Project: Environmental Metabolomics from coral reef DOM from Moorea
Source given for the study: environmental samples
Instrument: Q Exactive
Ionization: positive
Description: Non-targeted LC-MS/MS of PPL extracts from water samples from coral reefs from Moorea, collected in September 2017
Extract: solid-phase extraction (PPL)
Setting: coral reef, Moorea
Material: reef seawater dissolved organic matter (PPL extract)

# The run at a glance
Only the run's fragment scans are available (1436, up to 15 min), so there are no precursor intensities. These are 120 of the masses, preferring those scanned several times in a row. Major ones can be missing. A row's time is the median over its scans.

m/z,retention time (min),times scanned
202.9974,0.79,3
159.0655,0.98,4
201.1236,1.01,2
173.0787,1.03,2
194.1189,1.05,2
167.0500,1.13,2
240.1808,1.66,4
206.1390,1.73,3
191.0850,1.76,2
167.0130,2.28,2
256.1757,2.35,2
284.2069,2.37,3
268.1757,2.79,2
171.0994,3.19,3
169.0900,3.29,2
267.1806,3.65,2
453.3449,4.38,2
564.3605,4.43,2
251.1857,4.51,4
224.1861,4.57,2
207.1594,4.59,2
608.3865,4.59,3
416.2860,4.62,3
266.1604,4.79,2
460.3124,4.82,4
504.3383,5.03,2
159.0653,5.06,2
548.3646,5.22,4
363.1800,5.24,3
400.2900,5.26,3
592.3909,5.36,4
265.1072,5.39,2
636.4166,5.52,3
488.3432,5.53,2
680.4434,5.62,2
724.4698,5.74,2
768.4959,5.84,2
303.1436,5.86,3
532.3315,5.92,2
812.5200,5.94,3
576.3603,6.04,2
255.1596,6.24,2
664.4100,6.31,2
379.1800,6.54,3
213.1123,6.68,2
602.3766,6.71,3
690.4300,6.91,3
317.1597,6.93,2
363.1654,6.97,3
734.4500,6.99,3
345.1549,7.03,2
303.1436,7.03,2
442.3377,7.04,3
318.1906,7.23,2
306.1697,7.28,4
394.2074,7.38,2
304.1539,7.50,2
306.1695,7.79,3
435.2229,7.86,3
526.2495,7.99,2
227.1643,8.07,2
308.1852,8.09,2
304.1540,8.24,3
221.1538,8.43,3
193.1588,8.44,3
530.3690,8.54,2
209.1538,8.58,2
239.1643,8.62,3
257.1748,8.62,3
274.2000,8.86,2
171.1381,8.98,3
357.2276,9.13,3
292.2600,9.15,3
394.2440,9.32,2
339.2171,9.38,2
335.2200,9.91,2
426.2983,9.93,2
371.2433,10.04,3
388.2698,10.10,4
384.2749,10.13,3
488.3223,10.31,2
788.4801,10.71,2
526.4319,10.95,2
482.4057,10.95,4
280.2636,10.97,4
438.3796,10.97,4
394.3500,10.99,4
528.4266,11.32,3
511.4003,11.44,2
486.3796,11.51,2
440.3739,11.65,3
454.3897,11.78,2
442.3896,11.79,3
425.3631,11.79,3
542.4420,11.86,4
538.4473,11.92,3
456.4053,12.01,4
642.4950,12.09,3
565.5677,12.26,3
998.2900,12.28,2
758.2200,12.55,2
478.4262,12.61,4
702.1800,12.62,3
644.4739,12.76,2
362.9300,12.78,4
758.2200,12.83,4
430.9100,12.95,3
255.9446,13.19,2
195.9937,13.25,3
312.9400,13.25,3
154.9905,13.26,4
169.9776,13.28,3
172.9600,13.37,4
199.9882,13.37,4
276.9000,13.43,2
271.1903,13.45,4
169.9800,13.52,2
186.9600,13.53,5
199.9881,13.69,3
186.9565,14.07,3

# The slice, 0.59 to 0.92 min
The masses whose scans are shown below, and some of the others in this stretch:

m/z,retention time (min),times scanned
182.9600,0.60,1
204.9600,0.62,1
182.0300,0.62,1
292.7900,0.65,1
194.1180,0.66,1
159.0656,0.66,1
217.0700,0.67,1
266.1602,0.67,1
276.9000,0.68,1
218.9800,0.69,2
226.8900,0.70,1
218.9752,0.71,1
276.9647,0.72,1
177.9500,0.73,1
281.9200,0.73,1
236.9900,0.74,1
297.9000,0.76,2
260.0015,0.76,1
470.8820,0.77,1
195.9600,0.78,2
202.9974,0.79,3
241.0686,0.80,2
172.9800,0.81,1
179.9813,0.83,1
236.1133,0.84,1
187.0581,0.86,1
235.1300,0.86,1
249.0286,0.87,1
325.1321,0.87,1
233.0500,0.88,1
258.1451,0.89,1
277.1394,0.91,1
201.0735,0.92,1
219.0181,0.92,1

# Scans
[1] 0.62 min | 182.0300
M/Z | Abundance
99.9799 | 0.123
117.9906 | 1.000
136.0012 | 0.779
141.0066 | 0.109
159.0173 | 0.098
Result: Candidate ion formulas, none certain: C5H12NO2S2+, score 0.13.

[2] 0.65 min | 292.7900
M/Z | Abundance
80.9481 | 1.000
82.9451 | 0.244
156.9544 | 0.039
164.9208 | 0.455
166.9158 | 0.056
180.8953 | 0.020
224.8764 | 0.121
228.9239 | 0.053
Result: Likely inorganic or metal-containing ion.

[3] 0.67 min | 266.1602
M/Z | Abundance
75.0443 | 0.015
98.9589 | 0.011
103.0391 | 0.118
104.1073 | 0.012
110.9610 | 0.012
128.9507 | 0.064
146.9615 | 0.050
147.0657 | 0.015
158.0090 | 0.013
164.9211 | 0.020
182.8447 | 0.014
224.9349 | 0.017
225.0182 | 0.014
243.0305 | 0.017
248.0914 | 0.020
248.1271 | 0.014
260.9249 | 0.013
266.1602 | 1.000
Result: Precursor loses C6H10O5 to 104.1073. Low-mass fragments fit 147.0657 C6H11O4+, 104.1073 C5H14NO+, 103.0391 C4H7O3+, 75.0443 C3H7O2+.

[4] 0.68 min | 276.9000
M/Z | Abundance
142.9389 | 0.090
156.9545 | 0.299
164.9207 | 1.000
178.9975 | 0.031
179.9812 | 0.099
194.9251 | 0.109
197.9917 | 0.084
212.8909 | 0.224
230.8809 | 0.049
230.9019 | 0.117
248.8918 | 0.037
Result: Likely inorganic or metal-containing ion.

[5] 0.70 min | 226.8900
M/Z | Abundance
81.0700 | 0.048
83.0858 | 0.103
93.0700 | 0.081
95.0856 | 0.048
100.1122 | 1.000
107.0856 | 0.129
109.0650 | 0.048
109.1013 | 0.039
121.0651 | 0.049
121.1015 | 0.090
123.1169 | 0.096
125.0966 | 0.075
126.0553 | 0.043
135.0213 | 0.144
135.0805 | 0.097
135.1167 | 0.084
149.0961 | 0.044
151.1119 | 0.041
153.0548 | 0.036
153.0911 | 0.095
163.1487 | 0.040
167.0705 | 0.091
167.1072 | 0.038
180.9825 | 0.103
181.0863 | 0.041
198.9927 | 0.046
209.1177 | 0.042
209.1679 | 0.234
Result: No annotation.

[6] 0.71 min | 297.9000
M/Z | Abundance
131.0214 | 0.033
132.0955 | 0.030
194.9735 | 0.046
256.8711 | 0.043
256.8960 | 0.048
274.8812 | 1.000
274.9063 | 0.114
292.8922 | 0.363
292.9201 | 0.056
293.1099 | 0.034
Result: Likely inorganic or metal-containing ion.

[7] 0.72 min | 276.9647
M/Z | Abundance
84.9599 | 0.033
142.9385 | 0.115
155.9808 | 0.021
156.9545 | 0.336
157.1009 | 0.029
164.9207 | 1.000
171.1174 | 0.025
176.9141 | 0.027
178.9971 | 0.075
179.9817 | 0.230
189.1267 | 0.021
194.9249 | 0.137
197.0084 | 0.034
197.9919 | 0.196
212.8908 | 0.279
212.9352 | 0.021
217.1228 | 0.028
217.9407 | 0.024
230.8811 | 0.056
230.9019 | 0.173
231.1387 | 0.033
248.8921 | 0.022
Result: Likely inorganic or metal-containing ion.

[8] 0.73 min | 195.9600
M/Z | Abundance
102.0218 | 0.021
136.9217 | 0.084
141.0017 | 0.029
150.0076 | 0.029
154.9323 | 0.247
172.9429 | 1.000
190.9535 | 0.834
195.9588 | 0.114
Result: Likely inorganic or metal-containing ion.

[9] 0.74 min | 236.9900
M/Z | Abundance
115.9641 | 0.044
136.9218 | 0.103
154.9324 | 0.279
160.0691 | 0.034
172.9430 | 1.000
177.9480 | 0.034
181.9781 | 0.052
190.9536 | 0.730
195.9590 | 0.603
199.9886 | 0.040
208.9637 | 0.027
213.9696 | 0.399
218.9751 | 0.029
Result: Likely inorganic or metal-containing ion.

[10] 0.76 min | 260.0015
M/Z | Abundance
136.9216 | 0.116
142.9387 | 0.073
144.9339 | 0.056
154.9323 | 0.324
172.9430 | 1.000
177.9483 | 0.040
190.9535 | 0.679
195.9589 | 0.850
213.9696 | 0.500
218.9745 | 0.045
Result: Likely inorganic or metal-containing ion.

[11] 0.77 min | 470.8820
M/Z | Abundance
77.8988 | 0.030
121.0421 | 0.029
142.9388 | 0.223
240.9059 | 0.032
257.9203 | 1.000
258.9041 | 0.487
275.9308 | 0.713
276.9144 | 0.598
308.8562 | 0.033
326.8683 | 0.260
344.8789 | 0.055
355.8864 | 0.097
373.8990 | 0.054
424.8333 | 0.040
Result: Likely inorganic or metal-containing ion.

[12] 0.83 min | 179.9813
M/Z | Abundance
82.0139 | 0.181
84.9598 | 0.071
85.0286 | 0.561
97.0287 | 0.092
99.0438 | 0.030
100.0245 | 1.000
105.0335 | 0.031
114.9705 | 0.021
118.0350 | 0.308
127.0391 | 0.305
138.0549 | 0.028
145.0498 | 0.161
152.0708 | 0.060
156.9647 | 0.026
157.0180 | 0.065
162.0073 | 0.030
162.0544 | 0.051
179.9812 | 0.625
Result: Precursor loses SO3 to 100.0245.

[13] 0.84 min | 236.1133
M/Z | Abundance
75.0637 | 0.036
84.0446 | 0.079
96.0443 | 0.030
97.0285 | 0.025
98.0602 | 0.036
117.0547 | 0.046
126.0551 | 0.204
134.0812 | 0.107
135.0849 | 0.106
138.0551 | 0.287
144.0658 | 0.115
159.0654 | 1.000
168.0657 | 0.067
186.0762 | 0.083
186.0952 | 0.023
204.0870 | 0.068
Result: Ion C9H18NO6+, likely [M+H]+ of C9H17NO6; structure open.
Fragment ions: 84.0446 C4H6NO+; 117.0547 C5H9O3+; 126.0551 C6H8NO2+; 134.0812 C5H12NO3+; 138.0551 C7H8NO2+; 144.0658 C6H10NO3+ (C3H8O3 lost); 159.0654 C7H11O4+ (C2H7NO2 lost); 168.0657 C8H10NO3+; 186.0762 C8H12NO4+; 204.0870 C8H14NO5+ (CH4O lost)

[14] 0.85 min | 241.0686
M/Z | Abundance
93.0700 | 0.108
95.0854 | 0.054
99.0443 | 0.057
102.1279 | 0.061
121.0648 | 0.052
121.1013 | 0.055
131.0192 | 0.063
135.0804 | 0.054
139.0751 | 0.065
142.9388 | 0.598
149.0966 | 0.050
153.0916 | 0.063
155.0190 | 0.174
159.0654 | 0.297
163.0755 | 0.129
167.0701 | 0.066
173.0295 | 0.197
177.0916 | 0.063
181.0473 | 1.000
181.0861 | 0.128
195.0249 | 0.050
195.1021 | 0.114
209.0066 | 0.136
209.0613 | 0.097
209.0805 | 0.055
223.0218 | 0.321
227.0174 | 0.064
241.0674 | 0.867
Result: Tentatively triacetin, CC(=O)OCC(COC(C)=O)OC(C)=O (C9H14O6, [M+Na]+).

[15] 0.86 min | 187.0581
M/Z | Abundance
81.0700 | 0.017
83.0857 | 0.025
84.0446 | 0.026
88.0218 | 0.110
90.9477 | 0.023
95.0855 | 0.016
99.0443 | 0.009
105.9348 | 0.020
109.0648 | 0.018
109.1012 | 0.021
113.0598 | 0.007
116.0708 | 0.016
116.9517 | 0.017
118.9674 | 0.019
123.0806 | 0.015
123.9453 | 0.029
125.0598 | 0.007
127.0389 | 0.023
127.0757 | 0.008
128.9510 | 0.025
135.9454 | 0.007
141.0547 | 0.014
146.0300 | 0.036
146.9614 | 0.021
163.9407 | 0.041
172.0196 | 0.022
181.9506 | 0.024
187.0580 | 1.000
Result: Ion formula probably C6H12NaO5+. A better scan would help confirm this.

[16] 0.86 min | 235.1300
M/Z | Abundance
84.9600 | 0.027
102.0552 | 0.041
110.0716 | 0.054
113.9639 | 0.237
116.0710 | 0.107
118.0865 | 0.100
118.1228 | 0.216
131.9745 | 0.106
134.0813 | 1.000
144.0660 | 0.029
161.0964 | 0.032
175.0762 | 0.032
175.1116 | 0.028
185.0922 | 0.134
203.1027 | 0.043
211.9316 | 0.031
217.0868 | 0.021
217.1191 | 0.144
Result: Ion C9H19N2O5+, likely [M+H]+ of C9H18N2O5; structure open.
Fragment ions: 102.0552 C4H8NO2+; 116.0710 C5H10NO2+; 118.0865 C5H12NO2+; 118.1228 C6H16NO+; 134.0813 C5H12NO3+; 185.0922 C8H13N2O3+; 203.1027 C8H15N2O4+ (CH4O lost); 217.1191 C9H17N2O4+ (H2O lost)

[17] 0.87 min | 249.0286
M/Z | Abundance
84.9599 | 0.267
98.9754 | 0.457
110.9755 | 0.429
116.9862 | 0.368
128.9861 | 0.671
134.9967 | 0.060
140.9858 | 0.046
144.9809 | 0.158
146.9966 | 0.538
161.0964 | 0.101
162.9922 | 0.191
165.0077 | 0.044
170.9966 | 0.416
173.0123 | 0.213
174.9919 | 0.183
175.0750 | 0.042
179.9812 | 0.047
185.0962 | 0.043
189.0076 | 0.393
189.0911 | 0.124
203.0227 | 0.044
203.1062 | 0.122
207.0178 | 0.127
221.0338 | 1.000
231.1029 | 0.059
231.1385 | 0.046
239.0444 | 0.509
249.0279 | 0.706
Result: Probably not a sample metabolite as such: calcium adduct ion, CaC7H13O7+.

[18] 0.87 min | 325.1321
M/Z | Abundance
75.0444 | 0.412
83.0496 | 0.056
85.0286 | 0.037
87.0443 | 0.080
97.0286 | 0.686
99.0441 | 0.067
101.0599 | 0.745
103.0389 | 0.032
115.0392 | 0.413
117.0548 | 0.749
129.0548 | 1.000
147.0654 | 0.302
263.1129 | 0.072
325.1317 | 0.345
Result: C13H25O7S+ fits the precursor's mass; [M+H]+ of C13H24O7S. Structure not assigned.
Fragment ions: 75.0444 C3H7O2+; 83.0496 C5H7O+; 87.0443 C4H7O2+; 97.0286 C5H5O2+; 99.0441 C5H7O2+; 101.0599 C5H9O2+; 115.0392 C5H7O3+; 117.0548 C5H9O3+; 129.0548 C6H9O3+; 147.0654 C6H11O4+; 263.1129 C11H19O7+ (C2H6S lost); 325.1317 precursor

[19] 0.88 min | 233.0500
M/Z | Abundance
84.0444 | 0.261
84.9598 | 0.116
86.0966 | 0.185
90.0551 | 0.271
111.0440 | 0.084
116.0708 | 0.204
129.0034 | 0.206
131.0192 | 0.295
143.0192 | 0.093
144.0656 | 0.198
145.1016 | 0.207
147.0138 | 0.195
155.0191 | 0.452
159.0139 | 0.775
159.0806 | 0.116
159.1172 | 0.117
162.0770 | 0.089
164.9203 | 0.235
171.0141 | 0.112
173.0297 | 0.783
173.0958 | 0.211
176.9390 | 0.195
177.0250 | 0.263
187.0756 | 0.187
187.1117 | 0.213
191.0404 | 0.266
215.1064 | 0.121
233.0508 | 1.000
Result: Precursor loses C2H2O to 191.0404, C2H4O2 to 173.0297.

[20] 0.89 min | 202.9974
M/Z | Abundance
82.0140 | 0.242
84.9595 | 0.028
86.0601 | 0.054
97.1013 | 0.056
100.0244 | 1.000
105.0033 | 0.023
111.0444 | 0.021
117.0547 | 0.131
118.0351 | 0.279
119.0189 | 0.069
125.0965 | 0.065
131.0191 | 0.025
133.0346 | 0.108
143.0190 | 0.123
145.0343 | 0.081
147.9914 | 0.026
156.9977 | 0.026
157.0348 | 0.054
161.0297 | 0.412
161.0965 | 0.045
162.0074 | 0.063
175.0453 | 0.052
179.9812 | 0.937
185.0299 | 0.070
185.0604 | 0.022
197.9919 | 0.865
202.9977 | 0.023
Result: Unknown.

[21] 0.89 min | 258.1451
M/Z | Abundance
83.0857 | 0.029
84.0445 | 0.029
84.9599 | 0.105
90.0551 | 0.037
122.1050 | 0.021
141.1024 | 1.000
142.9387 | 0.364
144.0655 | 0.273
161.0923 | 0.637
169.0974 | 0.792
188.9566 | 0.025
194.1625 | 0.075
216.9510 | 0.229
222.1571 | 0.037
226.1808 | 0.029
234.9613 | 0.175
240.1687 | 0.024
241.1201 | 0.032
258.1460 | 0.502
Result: Ion C11H20N3O4+, likely [M+H]+ of C11H19N3O4; structure open.
Fragment ions: 141.1024 C7H13N2O+; 144.0655 C6H10NO3+; 161.0923 C6H13N2O3+ (C5H7NO lost); 169.0974 C8H13N2O2+ (C3H7NO2 lost); 258.1460 precursor

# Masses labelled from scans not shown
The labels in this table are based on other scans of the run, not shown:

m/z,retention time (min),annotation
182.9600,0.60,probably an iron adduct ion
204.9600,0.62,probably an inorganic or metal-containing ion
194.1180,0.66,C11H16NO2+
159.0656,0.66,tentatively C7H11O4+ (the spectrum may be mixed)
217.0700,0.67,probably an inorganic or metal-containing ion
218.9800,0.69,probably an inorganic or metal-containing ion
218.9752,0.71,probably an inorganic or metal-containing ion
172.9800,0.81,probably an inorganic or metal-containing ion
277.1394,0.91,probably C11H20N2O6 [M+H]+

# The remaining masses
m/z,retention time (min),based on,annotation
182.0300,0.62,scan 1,unassigned
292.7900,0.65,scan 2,probably an inorganic or metal-containing ion
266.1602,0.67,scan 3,unassigned
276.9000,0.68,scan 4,probably an inorganic or metal-containing ion
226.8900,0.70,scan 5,unassigned
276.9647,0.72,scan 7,probably an inorganic or metal-containing ion
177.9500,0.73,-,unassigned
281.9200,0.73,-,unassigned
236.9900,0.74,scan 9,probably an inorganic or metal-containing ion
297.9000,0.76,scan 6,probably an inorganic or metal-containing ion
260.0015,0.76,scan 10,probably an inorganic or metal-containing ion
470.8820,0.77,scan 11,probably an inorganic or metal-containing ion
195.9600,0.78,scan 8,probably an inorganic or metal-containing ion
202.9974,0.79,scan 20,unassigned
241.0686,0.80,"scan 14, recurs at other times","tentatively triacetin, C9H14O6 [M+Na]+ (perhaps background, or a peak's tail)"
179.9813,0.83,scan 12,unassigned
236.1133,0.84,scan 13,probably C9H17NO6 [M+H]+
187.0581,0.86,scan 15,tentatively C6H12NaO5+
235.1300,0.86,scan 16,probably C9H18N2O5 [M+H]+
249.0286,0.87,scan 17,probably a calcium adduct ion
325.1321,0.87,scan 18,probably C13H24O7S [M+H]+
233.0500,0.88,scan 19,unassigned
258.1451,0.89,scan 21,probably C11H19N3O4 [M+H]+
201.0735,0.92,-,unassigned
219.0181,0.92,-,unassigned